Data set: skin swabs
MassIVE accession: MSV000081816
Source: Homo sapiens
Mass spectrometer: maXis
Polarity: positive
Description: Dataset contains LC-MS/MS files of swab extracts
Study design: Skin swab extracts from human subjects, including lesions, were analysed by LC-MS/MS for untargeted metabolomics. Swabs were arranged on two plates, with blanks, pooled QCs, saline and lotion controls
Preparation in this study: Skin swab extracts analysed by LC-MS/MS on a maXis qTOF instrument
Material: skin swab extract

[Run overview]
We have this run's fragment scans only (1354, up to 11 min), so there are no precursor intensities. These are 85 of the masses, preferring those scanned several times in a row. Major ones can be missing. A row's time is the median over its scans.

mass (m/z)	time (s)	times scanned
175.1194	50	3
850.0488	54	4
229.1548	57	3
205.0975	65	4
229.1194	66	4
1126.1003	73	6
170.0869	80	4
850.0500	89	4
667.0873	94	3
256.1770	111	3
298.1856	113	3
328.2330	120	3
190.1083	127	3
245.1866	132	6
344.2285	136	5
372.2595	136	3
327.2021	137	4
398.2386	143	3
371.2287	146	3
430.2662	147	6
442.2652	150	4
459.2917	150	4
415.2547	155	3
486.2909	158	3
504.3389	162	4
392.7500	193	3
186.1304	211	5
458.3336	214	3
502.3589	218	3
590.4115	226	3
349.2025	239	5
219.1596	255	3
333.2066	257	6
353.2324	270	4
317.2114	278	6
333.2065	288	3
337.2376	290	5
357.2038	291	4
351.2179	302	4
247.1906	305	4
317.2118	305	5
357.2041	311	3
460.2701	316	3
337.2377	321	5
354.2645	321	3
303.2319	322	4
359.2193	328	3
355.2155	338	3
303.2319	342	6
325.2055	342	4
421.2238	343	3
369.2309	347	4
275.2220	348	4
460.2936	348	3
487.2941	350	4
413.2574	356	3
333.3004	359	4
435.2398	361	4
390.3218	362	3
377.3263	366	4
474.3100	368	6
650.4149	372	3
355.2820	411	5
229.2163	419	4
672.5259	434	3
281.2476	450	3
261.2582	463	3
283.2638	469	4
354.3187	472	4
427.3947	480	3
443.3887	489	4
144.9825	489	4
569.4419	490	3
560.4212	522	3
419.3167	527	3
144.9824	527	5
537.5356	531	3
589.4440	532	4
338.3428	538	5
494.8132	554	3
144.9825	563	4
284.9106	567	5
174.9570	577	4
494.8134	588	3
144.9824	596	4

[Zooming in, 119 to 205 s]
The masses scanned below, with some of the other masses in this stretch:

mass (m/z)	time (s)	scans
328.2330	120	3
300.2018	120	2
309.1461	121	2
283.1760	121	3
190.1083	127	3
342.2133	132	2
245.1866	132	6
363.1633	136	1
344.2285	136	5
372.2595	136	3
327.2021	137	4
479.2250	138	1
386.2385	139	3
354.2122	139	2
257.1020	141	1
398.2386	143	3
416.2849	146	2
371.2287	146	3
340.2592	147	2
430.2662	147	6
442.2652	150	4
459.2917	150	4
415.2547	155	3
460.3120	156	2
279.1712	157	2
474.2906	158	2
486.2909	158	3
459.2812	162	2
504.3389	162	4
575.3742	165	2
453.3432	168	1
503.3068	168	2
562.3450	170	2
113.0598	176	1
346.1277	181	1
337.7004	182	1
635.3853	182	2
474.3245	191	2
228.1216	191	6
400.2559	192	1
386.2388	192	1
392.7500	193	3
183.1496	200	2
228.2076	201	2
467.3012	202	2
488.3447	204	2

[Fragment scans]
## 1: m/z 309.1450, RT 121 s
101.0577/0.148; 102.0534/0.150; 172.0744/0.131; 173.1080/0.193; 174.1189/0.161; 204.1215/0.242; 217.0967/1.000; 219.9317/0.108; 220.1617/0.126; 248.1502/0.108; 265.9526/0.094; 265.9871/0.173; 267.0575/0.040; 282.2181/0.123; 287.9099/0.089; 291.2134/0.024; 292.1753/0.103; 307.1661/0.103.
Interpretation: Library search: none. Ranked ion formulas (unconfirmed): C15H21N2O5+, score 0.16. Fragments with one fitting formula: 102.0534 C4H8NO2+.

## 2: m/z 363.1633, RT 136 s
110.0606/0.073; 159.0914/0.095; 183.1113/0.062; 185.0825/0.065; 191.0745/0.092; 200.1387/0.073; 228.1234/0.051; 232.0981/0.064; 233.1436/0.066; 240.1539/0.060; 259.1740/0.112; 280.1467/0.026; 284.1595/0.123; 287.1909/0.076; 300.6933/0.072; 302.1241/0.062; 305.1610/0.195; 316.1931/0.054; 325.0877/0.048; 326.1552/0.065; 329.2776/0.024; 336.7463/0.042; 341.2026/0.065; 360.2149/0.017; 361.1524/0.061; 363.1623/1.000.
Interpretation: Ion formula probably C15H24N4NaO5+. Another ion of the same compound would help confirm this. (p = 0.70).
Peaks:
- 110.0606 C6H8NO+
- 159.0914 C10H11N2+
- 228.1234 C11H18NO4+ (loss of C4H6N3NaO)
- 232.0981 C13H14NO3+
- 363.1623 C15H24N4NaO5+ precursor

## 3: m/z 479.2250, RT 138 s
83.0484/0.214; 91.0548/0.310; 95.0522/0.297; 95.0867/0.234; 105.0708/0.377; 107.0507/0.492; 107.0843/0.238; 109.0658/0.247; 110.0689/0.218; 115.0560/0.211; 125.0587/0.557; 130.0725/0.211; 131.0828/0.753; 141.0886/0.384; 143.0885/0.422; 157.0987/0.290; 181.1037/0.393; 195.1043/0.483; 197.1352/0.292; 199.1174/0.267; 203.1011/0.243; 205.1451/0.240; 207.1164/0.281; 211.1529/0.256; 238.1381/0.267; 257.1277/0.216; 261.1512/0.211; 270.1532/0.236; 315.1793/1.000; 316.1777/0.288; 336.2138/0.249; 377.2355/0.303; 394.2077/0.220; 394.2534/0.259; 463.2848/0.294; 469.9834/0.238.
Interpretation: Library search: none. No confident formula. Fragments with one fitting formula: 95.0867 C7H11+.

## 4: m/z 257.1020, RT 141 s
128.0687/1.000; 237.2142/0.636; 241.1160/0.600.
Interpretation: Ion formula probably C10H18NaO6+. Another ion of the same compound would help confirm this.

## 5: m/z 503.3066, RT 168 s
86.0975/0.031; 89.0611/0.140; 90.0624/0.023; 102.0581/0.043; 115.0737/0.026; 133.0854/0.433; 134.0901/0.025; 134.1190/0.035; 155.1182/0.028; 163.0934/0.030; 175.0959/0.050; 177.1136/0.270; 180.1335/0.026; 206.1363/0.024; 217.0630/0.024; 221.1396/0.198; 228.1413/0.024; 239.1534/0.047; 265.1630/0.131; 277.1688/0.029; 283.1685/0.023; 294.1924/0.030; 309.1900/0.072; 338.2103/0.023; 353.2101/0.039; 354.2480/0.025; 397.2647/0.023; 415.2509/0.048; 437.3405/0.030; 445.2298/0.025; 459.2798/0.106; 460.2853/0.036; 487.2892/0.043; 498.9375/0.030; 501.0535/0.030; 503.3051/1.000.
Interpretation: Ion formula C22H47O12+; adduct and structure open. (p = 1.00). Likely class: Organooxygen compounds.
Peaks:
- 89.0611 C4H9O2+
- 115.0737 C6H11O2+
- 133.0854 C6H13O3+
- 175.0959 C8H15O4+
- 177.1136 C8H17O4+
- 221.1396 C10H21O5+
- 265.1630 C12H25O6+
- 309.1900 C14H29O7+ (loss of C8H18O5)
- 415.2509 C18H39O10+ (loss of C4H8O2)
- 445.2298 C18H37O12+ (loss of C4H10)
- 459.2798 C20H43O11+ (loss of C2H4O)
- 503.3051 C22H47O12+ precursor

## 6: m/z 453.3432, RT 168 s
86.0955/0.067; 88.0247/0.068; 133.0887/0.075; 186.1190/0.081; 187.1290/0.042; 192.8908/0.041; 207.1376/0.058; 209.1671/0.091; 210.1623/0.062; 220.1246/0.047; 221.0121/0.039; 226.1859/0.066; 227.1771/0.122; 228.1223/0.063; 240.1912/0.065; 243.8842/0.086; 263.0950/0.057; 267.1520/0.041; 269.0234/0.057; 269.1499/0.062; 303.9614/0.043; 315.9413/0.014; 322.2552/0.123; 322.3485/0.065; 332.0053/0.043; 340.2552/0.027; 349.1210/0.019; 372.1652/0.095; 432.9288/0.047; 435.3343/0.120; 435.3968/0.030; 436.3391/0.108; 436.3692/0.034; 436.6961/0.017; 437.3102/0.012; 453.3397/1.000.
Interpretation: Ion formula C24H45N4O4+; adduct and structure open. This scan alone may not settle the call. (p = 0.96).
Peaks:
- 86.0955 C5H12N+
- 207.1376 C13H19O2+
- 228.1223 C11H18NO4+
- 269.1499 C13H21N2O4+ (loss of C11H24N2)
- 322.2552 C23H32N+
- 322.3485 C22H44N+ (loss of C2HN3O4)
- 340.2552 C18H34N3O3+ (loss of C6H11NO)
- 435.3343 C24H43N4O3+ (loss of H2O)
- 437.3102 C23H41N4O4+ (loss of CH4)
- 453.3397 C24H45N4O4+ precursor

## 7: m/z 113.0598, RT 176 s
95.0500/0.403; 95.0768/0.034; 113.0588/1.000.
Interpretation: Ion C6H9O2+, likely [M+H]+ of C6H8O2; structure open. This scan alone may not settle the call. (p = 0.91).
Peaks:
- 95.0500 C6H7O+ (loss of H2O)
- 113.0588 C6H9O2+ precursor
Chance of each structure for C6H8O2 [M+H]+:
- 0.14 2-Hydroxy-3-methyl-2-cyclopenten-1-one, CC1=C(O)C(=O)CC1
- 0.10 1,2-Cyclohexanedione, O=C1CCCCC1=O
- 0.05 Parasorbic acid, CC1CC=CC(=O)O1
- 0.03 3-hydroxycyclohex-2-enone, O=C1C=C(O)CCC1
- 0.68 other

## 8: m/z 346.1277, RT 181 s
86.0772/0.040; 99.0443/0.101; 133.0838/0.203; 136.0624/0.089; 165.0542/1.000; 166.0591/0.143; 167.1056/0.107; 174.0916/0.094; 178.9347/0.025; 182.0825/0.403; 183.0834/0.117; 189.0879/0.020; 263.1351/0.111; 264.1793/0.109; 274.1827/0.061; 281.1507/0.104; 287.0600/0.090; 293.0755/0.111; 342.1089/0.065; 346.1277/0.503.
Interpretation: Ion formula probably C18H20NO6+. (p = 0.83).
Peaks:
- 99.0443 C5H7O2+
- 165.0542 C9H9O3+ (loss of C9H11NO3)
- 167.1056 C10H15O2+ (loss of C8H5NO4)
- 174.0916 C11H12NO+ (loss of C7H8O5)
- 182.0825 C9H12NO3+ (loss of C9H8O3)
- 346.1277 C18H20NO6+ precursor

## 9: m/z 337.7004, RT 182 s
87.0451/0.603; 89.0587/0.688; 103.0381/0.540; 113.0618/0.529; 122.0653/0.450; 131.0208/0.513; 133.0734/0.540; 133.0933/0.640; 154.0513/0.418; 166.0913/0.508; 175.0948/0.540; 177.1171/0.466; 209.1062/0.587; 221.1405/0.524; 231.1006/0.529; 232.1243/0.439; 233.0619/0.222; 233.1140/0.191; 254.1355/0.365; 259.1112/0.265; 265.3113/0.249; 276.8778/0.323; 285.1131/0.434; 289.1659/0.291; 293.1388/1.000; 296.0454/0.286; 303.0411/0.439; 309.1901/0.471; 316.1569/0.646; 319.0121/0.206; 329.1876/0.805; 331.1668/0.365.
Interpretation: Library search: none. No confident formula. Fragments with one fitting formula: 103.0381 C4H7O3+, 89.0587 C4H9O2+, 87.0451 C4H7O2+.

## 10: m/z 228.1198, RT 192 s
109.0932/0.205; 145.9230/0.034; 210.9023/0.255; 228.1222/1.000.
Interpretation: Ion formula C9H19NNaO4+; adduct and structure open. Another ion of the same compound would help confirm this.

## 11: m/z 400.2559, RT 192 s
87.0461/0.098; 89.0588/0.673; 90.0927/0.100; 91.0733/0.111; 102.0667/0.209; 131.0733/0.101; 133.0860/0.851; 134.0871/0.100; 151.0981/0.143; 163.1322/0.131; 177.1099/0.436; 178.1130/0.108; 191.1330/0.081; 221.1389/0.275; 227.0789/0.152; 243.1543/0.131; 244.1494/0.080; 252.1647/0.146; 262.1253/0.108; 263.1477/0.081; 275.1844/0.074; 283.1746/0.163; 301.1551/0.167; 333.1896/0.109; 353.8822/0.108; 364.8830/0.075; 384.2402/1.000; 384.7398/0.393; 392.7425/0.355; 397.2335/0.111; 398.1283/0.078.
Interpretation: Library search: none. No confident formula. Fragments with one fitting formula: 163.1322 C8H19O3+, 91.0733 C4H11O2+, 90.0927 C4H12NO+, 89.0588 C4H9O2+.

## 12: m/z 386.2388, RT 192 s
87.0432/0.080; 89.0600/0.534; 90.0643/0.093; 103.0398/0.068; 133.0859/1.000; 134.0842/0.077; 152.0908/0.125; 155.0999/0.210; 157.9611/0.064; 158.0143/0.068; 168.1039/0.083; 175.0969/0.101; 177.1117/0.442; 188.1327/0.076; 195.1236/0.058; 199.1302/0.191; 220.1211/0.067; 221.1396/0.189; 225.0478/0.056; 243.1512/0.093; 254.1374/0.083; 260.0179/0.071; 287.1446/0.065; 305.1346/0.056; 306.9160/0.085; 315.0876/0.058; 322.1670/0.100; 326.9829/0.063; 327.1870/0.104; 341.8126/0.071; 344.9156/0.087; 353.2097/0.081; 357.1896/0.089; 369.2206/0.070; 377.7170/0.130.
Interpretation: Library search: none. No confident formula. Fragments with one fitting formula: 89.0600 C4H9O2+, 87.0432 C4H7O2+.

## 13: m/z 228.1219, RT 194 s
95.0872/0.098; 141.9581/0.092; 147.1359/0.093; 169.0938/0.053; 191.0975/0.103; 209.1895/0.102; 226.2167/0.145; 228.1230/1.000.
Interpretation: Ion formula probably C11H18NO4+. This scan alone may not settle the call.

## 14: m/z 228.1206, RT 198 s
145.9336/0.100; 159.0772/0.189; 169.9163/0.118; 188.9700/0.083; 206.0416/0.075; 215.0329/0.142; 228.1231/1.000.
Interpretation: Ion formula probably C11H18NO4+. This scan alone may not settle the call.

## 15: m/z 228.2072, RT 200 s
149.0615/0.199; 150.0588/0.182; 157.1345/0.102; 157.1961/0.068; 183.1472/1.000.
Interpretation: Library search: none. Ranked ion formulas (unconfirmed): C12H26N3O+, score 0.14. Fragments with one fitting formula: 157.1961 C11H25+.

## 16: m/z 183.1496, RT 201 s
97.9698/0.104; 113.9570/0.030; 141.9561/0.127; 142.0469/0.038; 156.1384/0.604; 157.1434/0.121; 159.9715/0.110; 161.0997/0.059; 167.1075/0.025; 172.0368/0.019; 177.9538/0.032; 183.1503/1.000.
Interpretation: Ion C10H19N2O+, likely [M+H]+ of C10H18N2O; structure open. This scan alone may not settle the call. (p = 0.75).
Peaks:
- 156.1384 C9H18NO+ (loss of HCN)
- 183.1503 C10H19N2O+ precursor

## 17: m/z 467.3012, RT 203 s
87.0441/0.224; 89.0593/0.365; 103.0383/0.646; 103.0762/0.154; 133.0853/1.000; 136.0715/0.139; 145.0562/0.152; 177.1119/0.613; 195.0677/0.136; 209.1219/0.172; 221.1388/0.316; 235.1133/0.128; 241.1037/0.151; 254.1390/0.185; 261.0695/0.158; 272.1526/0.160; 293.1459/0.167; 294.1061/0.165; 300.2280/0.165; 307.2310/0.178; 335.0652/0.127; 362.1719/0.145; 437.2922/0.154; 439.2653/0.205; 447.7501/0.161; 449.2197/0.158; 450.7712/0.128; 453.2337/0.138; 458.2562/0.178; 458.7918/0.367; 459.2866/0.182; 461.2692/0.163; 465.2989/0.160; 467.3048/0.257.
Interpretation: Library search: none. No confident formula. Neutral losses: CH2O to 437.2922. Fragments with one fitting formula: 103.0383 C4H7O3+, 89.0593 C4H9O2+, 87.0441 C4H7O2+.

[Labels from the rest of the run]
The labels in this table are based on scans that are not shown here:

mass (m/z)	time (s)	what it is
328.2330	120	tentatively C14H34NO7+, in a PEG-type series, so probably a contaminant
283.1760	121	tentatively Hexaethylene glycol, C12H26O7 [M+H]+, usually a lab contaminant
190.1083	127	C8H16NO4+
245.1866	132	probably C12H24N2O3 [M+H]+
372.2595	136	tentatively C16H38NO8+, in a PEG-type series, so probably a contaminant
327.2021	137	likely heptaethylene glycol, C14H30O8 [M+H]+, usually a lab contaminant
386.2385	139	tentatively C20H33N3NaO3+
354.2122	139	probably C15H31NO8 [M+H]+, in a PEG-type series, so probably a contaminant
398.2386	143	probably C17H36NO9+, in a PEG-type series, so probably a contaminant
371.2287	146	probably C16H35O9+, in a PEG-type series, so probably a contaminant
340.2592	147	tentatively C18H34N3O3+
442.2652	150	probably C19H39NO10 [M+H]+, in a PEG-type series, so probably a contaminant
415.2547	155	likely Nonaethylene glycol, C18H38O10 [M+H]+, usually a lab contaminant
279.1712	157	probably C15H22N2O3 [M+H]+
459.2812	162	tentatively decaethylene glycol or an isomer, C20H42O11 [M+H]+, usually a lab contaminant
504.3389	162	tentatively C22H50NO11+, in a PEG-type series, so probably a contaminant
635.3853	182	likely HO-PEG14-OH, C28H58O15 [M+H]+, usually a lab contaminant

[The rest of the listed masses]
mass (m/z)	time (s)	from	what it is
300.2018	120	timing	probably [M+NH4]+ of the molecule that gives 283.1760 (tentatively Hexaethylene glycol), usually a lab contaminant
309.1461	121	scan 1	unassigned
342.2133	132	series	probably a PEG-type polymer or detergent, one of a series with steps of C2H4O
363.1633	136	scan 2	tentatively C15H24N4NaO5+
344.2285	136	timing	probably [M+NH4]+ of the molecule that gives 327.2021 (likely heptaethylene glycol), usually a lab contaminant
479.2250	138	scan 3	unassigned
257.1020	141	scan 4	tentatively C10H18NaO6+
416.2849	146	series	probably a PEG-type polymer or detergent, one of a series with steps of C2H4O
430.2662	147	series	probably a PEG-type polymer or detergent, one of a series with steps of C2H4O
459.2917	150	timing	probably [M+NH4]+ of the molecule that gives 442.2652 (C19H39NO10), in a PEG-type series, so probably a contaminant
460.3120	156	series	probably a PEG-type polymer or detergent, one of a series with steps of C2H4O
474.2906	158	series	probably a PEG-type polymer or detergent, one of a series with steps of C2H4O
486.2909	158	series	probably a PEG-type polymer or detergent, one of a series with steps of C2H4O
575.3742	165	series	probably a PEG-type polymer or detergent, one of a series with steps of C2H4O
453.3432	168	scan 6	probably C24H45N4O4+
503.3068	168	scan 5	C22H47O12+, in a PEG-type series, so probably a contaminant
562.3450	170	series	probably a PEG-type polymer or detergent, one of a series with steps of C2H4O
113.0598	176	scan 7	probably C6H8O2 [M+H]+
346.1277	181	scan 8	tentatively C18H20NO6+
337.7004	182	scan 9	unassigned
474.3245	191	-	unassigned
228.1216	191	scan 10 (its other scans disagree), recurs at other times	probably C9H19NNaO4+ (perhaps background, or a peak's tail)
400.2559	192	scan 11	unassigned
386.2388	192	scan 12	unassigned
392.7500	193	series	probably a PEG-type polymer or detergent, one of a series with steps of C2H4O
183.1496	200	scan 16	probably C10H18N2O [M+H]+
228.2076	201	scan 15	unassigned
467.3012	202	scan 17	unassigned
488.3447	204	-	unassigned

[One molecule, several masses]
- At 121 s, 2 masses probably come from one molecule, tentatively Hexaethylene glycol (C12H26O7), usually a lab contaminant: 283.1760 [M+H]+ and 300.2018 [M+NH4]+.
- At 137 s, 2 masses probably come from one molecule, likely heptaethylene glycol (C14H30O8), usually a lab contaminant: 327.2021 [M+H]+ and 344.2285 [M+NH4]+.
- At 150 s, 2 masses probably come from one molecule, C19H39NO10, in a PEG-type series, so probably a contaminant: 442.2652 [M+H]+ and 459.2917 [M+NH4]+.